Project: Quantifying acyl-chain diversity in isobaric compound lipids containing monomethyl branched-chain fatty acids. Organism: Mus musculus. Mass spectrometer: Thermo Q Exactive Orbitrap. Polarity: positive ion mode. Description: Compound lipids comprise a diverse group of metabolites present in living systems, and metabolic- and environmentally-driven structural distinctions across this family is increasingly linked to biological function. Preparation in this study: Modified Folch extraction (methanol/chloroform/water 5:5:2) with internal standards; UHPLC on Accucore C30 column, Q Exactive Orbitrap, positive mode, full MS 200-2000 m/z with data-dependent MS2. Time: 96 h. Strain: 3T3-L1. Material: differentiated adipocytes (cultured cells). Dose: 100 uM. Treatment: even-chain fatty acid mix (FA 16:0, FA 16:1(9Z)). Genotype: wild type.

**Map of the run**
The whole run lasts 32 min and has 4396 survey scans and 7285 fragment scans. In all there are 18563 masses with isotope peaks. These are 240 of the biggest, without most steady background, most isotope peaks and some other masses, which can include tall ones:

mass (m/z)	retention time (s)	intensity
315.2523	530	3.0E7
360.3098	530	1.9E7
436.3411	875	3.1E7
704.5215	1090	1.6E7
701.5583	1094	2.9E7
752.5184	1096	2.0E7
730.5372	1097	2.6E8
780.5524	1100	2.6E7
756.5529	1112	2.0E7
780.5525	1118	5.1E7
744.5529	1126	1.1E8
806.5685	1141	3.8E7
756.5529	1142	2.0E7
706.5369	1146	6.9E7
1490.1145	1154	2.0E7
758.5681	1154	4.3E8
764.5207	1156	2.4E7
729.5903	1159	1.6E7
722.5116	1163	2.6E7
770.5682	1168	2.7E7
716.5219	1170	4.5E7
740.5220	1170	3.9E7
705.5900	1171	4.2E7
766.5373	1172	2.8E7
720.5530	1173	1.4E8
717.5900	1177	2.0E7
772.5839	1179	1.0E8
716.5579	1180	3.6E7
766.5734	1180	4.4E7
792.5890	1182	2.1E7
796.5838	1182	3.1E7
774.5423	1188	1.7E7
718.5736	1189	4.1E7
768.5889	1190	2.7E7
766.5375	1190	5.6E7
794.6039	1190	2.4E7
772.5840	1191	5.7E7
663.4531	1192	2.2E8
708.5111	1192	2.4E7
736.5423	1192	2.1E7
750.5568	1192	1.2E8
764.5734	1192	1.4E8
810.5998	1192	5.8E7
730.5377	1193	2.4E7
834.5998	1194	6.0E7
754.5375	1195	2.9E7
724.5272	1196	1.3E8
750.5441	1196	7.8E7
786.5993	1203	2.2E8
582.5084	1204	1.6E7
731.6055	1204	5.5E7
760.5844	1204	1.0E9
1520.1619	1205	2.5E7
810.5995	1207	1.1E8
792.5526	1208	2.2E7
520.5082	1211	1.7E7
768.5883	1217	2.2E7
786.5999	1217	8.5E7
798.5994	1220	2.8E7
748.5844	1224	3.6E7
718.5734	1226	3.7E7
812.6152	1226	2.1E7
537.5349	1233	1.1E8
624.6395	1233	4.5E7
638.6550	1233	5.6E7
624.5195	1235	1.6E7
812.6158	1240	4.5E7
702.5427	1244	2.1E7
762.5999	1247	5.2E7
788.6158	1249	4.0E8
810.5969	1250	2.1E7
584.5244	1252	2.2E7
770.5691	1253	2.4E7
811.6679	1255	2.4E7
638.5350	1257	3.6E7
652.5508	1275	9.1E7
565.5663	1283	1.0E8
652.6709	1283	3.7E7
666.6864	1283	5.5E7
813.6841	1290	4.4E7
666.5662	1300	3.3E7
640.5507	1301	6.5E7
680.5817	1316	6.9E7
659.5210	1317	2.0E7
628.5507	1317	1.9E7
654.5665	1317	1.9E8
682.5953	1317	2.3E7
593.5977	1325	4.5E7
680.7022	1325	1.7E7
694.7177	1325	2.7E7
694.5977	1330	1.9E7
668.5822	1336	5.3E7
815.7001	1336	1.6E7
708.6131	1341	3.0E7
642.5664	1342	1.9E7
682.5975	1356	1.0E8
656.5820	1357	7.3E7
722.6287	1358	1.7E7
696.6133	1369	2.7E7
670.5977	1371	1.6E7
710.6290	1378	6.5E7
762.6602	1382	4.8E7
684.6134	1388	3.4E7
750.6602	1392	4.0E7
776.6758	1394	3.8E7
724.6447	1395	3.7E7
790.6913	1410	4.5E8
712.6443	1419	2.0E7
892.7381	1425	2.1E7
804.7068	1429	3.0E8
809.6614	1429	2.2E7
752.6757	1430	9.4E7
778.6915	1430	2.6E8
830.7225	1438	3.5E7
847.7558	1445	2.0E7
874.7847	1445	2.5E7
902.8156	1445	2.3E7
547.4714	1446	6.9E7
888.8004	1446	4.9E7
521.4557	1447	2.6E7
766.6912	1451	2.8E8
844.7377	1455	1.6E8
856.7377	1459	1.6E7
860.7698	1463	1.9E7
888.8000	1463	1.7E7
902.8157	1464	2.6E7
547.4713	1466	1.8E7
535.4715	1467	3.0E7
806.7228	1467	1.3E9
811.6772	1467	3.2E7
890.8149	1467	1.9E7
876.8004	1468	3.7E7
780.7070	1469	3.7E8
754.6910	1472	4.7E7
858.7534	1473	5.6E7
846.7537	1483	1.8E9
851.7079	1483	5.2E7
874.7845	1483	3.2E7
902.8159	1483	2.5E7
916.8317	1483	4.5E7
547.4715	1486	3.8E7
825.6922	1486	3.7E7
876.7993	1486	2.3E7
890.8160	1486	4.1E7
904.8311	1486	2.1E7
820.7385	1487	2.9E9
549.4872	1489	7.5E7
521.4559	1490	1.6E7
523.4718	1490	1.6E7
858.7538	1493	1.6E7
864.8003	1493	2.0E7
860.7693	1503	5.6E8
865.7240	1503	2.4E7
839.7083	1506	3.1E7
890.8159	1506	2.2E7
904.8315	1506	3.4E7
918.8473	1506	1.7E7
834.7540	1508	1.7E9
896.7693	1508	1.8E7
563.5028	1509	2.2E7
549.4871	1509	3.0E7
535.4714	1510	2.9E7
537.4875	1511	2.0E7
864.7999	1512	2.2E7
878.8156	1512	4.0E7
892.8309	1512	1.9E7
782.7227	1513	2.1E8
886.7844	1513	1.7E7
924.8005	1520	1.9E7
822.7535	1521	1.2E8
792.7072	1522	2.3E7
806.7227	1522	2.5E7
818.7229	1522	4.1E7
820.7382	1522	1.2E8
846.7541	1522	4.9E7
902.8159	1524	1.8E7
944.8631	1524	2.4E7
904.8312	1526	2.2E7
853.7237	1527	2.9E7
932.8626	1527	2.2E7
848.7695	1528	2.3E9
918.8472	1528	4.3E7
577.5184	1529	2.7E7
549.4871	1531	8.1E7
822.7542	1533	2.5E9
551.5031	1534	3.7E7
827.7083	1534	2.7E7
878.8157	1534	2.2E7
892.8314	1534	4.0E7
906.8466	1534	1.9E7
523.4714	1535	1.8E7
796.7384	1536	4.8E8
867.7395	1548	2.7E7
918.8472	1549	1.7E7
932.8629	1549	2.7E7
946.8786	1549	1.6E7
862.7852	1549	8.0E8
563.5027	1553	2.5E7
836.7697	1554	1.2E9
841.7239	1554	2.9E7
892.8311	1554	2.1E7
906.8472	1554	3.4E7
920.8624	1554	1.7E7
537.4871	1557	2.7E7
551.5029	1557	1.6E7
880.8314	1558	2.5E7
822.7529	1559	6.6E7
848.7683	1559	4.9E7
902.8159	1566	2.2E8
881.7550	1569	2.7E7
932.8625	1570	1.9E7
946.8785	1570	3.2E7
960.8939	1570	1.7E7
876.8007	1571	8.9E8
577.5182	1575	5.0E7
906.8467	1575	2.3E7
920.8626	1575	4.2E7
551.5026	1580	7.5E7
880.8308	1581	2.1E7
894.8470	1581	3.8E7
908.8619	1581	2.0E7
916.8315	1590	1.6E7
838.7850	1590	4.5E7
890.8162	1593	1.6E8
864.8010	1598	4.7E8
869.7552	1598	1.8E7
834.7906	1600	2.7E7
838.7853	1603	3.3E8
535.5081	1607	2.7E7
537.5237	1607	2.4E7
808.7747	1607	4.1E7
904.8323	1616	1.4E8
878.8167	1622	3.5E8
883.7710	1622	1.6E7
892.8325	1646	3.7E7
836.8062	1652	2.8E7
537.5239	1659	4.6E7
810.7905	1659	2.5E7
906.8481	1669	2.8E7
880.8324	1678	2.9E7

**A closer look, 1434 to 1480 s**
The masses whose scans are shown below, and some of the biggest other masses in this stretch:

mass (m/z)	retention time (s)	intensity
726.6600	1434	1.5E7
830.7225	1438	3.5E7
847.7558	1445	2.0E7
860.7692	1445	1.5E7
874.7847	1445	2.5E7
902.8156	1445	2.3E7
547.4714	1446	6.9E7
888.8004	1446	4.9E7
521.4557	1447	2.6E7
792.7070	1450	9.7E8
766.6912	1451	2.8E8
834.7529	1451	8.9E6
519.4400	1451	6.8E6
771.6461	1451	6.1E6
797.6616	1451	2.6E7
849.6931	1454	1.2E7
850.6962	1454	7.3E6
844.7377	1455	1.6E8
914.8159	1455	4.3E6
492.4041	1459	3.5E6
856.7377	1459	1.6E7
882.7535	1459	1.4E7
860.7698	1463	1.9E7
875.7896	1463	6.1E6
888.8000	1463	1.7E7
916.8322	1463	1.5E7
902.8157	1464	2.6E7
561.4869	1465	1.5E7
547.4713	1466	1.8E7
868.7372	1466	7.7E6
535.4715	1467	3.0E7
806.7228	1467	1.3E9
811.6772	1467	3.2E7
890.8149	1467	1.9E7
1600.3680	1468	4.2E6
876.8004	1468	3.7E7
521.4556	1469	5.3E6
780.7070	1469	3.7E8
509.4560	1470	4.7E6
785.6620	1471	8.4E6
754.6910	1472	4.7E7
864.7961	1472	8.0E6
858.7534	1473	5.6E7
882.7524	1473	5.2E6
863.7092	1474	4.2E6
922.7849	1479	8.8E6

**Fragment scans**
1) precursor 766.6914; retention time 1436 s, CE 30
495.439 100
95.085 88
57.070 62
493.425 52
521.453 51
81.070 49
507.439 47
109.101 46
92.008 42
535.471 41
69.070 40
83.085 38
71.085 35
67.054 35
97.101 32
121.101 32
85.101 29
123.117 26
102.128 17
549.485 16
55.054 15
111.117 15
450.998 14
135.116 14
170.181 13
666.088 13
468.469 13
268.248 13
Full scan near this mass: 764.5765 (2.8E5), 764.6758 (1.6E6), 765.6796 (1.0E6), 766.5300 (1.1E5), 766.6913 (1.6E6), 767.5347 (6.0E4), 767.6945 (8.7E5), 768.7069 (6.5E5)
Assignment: Ion formula C47H92NO6+; adduct and structure open. Class: Glycerolipids.

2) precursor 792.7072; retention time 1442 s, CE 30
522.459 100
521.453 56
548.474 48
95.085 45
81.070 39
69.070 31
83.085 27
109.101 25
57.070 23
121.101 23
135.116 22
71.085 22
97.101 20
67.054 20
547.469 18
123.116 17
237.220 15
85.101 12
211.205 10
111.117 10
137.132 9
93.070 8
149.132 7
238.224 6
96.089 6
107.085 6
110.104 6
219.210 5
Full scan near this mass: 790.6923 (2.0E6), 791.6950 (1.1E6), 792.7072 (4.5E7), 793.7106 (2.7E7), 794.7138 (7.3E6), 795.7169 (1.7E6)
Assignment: triacylglycerol; TG 46:2; C49H90O6; [M+NH4]+.

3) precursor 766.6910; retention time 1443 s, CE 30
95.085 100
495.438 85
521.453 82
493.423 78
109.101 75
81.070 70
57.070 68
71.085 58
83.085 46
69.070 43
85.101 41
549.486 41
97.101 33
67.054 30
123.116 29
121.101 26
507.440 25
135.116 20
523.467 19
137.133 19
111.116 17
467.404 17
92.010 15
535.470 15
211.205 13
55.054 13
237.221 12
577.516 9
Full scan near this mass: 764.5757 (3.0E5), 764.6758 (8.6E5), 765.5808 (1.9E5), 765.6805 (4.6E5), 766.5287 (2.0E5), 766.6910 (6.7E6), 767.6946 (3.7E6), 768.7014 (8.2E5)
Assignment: triacylglycerol; TG 44:1; C47H88O6; [M+NH4]+. Sum composition; the individual chains are not resolved.

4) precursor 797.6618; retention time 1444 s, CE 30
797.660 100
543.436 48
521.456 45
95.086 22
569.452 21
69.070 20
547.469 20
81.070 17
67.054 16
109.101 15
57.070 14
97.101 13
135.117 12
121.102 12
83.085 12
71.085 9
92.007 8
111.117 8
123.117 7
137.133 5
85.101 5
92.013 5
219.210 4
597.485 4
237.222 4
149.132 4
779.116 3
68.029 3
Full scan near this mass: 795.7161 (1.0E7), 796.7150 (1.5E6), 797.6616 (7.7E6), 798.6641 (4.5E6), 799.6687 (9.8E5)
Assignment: Appears at about the same time as scan 2, and together they fit one molecule, C49H90O6, as [M+NH4]+ there and [M+Na]+ here. The ion is then C49H90NaO6+.

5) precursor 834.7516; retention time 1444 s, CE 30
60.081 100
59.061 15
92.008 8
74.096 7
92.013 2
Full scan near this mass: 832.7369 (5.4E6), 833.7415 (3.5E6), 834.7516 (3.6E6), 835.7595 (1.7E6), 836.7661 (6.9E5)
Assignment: Tentative composition C52H100NO6+.

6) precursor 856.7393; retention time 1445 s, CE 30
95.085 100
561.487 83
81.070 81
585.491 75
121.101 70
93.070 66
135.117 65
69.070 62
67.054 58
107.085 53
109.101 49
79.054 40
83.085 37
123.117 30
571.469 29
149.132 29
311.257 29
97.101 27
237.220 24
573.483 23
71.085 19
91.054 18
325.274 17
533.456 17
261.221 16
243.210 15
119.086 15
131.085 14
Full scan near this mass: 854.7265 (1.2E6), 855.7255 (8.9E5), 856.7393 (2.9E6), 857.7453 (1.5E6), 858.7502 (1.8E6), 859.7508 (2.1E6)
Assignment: Likely formula C54H94O6 ([M+NH4]+, ion C54H98NO6+).

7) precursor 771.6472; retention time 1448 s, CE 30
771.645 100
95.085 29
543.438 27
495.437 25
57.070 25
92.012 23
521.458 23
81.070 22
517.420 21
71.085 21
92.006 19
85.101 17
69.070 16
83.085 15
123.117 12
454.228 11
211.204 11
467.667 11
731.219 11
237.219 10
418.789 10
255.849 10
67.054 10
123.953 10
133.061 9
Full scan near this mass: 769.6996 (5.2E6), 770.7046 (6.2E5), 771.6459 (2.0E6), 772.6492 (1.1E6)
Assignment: Comes out with scan 3, and together they fit one molecule, C47H88O6, as [M+NH4]+ there and [M+Na]+ here. That would make the ion C47H88NaO6+.

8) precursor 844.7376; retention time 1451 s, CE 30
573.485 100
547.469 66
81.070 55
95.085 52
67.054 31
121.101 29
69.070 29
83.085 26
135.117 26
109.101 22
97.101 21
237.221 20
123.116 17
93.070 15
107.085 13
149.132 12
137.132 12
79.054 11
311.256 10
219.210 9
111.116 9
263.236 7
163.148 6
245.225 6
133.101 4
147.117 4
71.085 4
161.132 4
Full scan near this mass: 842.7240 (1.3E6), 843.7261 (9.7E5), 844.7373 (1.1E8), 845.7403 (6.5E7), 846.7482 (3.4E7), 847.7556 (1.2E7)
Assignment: Level 3: TG 50:4 | C53H94O6 | [M+NH4]+. Sum composition; the individual chains are not resolved.

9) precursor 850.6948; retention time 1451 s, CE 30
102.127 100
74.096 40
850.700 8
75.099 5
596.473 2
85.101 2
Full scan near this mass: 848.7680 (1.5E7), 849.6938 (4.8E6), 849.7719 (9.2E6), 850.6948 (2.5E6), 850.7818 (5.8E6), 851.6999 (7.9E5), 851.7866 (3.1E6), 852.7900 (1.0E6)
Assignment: Tentative composition C53H94NaO6+. The selected precursor is its M+1 isotope peak. The spectrum may be mixed.

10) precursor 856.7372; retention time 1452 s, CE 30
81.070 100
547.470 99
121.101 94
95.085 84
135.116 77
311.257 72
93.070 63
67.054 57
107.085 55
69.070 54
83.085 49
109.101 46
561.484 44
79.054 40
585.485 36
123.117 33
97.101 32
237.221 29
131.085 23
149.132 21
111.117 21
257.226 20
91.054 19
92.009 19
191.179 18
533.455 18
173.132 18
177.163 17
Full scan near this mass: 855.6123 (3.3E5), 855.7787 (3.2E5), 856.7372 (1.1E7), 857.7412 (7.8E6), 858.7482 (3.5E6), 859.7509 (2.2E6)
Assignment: [M+NH4]+ of TG 51:5, C54H94O6 (rule-based lipid annotation).

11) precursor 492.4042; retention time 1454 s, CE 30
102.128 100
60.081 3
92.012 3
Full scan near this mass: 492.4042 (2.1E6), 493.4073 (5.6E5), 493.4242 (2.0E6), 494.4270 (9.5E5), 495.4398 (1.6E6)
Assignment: Tentative composition C30H54NO4+.

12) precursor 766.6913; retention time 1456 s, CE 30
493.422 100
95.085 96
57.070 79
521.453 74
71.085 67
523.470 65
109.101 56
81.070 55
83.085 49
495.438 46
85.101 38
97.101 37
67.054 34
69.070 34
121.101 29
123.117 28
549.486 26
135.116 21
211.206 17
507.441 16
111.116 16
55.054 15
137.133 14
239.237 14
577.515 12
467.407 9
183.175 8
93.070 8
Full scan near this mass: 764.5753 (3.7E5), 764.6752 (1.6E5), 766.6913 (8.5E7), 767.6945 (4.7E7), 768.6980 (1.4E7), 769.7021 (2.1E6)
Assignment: triacylglycerol; TG 44:1; C47H88O6; [M+NH4]+.

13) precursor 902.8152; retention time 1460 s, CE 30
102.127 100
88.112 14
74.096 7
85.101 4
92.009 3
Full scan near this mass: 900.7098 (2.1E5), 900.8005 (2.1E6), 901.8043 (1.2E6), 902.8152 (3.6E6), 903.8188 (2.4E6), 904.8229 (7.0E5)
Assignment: Ion formula C57H108NO6+; adduct and structure open.

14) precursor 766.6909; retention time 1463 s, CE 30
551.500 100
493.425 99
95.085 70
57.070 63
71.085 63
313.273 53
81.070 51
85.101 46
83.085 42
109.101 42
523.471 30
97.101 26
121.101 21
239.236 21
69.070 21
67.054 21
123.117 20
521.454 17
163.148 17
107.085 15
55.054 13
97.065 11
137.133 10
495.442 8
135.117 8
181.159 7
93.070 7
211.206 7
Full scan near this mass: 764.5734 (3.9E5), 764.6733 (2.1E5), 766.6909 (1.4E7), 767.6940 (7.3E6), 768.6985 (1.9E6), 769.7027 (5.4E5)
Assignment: Lipid: TG 44:1 (C47H88O6, [M+NH4]+). Only the total of carbons and double bonds is known.

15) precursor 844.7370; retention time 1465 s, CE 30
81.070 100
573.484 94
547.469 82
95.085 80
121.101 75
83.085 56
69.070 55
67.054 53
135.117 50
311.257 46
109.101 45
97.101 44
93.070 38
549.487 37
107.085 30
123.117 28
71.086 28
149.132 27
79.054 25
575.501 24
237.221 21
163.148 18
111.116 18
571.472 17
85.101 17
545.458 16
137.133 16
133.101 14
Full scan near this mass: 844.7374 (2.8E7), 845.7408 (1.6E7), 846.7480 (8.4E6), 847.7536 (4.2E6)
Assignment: Lipid: TG 50:4 (C53H94O6, [M+NH4]+).

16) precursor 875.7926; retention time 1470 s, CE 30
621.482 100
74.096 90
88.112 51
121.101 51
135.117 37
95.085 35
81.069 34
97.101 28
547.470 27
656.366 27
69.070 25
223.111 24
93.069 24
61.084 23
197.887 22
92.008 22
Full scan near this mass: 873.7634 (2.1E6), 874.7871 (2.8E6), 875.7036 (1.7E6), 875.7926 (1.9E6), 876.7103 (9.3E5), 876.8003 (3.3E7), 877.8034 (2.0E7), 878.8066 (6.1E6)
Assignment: Fragments with one fitting formula: 121.101 C9H13+, 95.085 C7H11+, 88.112 C5H14N+, 81.069 C6H9+, 74.096 C4H12N+.

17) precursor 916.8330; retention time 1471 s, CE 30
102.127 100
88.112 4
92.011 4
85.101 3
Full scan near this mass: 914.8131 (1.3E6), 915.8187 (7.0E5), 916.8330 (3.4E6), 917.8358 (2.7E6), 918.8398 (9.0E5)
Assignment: Ion formula C58H110NO6+; adduct and structure open.

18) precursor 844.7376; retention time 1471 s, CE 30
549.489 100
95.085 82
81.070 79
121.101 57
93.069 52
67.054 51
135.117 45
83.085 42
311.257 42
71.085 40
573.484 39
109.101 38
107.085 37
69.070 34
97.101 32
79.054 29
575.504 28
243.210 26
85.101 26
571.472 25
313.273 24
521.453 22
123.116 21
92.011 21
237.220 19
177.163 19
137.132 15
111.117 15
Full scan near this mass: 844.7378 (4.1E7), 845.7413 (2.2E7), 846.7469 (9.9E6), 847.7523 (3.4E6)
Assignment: [M+NH4]+ of TG 50:4, C53H94O6 (rule-based lipid annotation).

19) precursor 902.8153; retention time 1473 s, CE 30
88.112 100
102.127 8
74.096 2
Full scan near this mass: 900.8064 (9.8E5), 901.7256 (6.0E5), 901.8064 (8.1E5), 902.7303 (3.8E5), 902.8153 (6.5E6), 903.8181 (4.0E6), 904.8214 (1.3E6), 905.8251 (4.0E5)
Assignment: Ion formula C57H108NO6+; adduct and structure open.

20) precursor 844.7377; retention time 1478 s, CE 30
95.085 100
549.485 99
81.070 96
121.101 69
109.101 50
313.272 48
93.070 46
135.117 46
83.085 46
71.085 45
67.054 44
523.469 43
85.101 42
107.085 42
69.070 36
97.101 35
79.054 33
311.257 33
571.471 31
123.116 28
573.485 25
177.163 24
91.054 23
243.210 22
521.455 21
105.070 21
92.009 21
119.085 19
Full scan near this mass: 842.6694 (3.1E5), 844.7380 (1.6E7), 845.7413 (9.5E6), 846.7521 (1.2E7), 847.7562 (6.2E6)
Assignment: triacylglycerol; TG 50:4; C53H94O6; [M+NH4]+.

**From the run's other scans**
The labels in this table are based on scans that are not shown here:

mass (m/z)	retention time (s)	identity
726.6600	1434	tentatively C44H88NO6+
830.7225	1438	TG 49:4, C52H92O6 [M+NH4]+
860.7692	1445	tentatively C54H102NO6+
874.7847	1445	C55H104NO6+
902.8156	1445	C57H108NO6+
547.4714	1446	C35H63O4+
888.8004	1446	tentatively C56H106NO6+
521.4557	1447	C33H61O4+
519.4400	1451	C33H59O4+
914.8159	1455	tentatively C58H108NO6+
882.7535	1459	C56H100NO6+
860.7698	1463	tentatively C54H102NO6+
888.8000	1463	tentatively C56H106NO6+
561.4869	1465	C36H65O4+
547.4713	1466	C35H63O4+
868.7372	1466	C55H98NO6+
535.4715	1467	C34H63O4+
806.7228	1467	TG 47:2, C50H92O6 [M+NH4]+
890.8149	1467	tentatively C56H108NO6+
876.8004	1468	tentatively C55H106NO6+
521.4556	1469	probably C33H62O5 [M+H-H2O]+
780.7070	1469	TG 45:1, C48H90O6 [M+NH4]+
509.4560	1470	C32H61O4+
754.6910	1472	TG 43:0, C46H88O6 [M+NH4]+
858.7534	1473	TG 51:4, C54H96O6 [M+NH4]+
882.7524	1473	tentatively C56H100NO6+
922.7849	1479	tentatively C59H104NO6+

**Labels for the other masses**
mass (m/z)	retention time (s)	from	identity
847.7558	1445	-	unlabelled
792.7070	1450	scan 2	TG 46:2, C49H90O6 [M+NH4]+
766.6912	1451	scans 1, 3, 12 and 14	TG 44:1, C47H88O6 [M+NH4]+
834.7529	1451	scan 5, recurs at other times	tentatively C52H100NO6+ (perhaps background, or a peak's tail)
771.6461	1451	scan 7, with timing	probably [M+Na]+ of the molecule that gives 766.6912 (TG 44:1)
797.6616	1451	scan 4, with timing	probably [M+Na]+ of the molecule that gives 792.7070 (TG 46:2)
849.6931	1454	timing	probably [M+Na]+ of the molecule that gives 844.7377 (TG 50:4)
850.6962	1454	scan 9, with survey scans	probably an isotope peak of 849.6931
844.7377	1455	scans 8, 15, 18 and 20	TG 50:4, C53H94O6 [M+NH4]+
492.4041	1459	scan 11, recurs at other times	tentatively C30H54NO4+ (perhaps background, or a peak's tail)
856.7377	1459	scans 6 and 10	TG 51:5, C54H94O6 [M+NH4]+
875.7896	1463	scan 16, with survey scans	probably an isotope peak of 874.7855
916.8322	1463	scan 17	C58H110NO6+
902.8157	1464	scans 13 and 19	C57H108NO6+
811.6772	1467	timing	probably [M+Na]+ of the molecule that gives 806.7228 (TG 47:2)
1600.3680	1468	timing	probably [2M+Na]+ of the molecule that gives 806.7228 (TG 47:2)
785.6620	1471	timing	probably [M+Na]+ of the molecule that gives 780.7070 (TG 45:1)
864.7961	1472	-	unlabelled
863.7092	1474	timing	probably [M+Na]+ of the molecule that gives 858.7534 (TG 51:4)

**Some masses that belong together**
- At 1450 s, 2 masses probably come from one molecule, TG 46:2 (C49H90O6): 792.7070 [M+NH4]+ and 797.6616 [M+Na]+.
- At 1451 s, 2 masses probably come from one molecule, TG 44:1 (C47H88O6): 766.6912 [M+NH4]+ and 771.6461 [M+Na]+.
- At 1455 s, 2 masses probably come from one molecule, TG 50:4 (C53H94O6): 844.7377 [M+NH4]+ and 849.6931 [M+Na]+.
- At 1467 s, 3 masses probably come from one molecule, TG 47:2 (C50H92O6): 806.7228 [M+NH4]+, 811.6772 [M+Na]+ and 1600.3680 [2M+Na]+.
- At 1469 s, 2 masses probably come from one molecule, TG 45:1 (C48H90O6): 780.7070 [M+NH4]+ and 785.6620 [M+Na]+.
- At 1473 s, 2 masses probably come from one molecule, TG 51:4 (C54H96O6): 858.7534 [M+NH4]+ and 863.7092 [M+Na]+.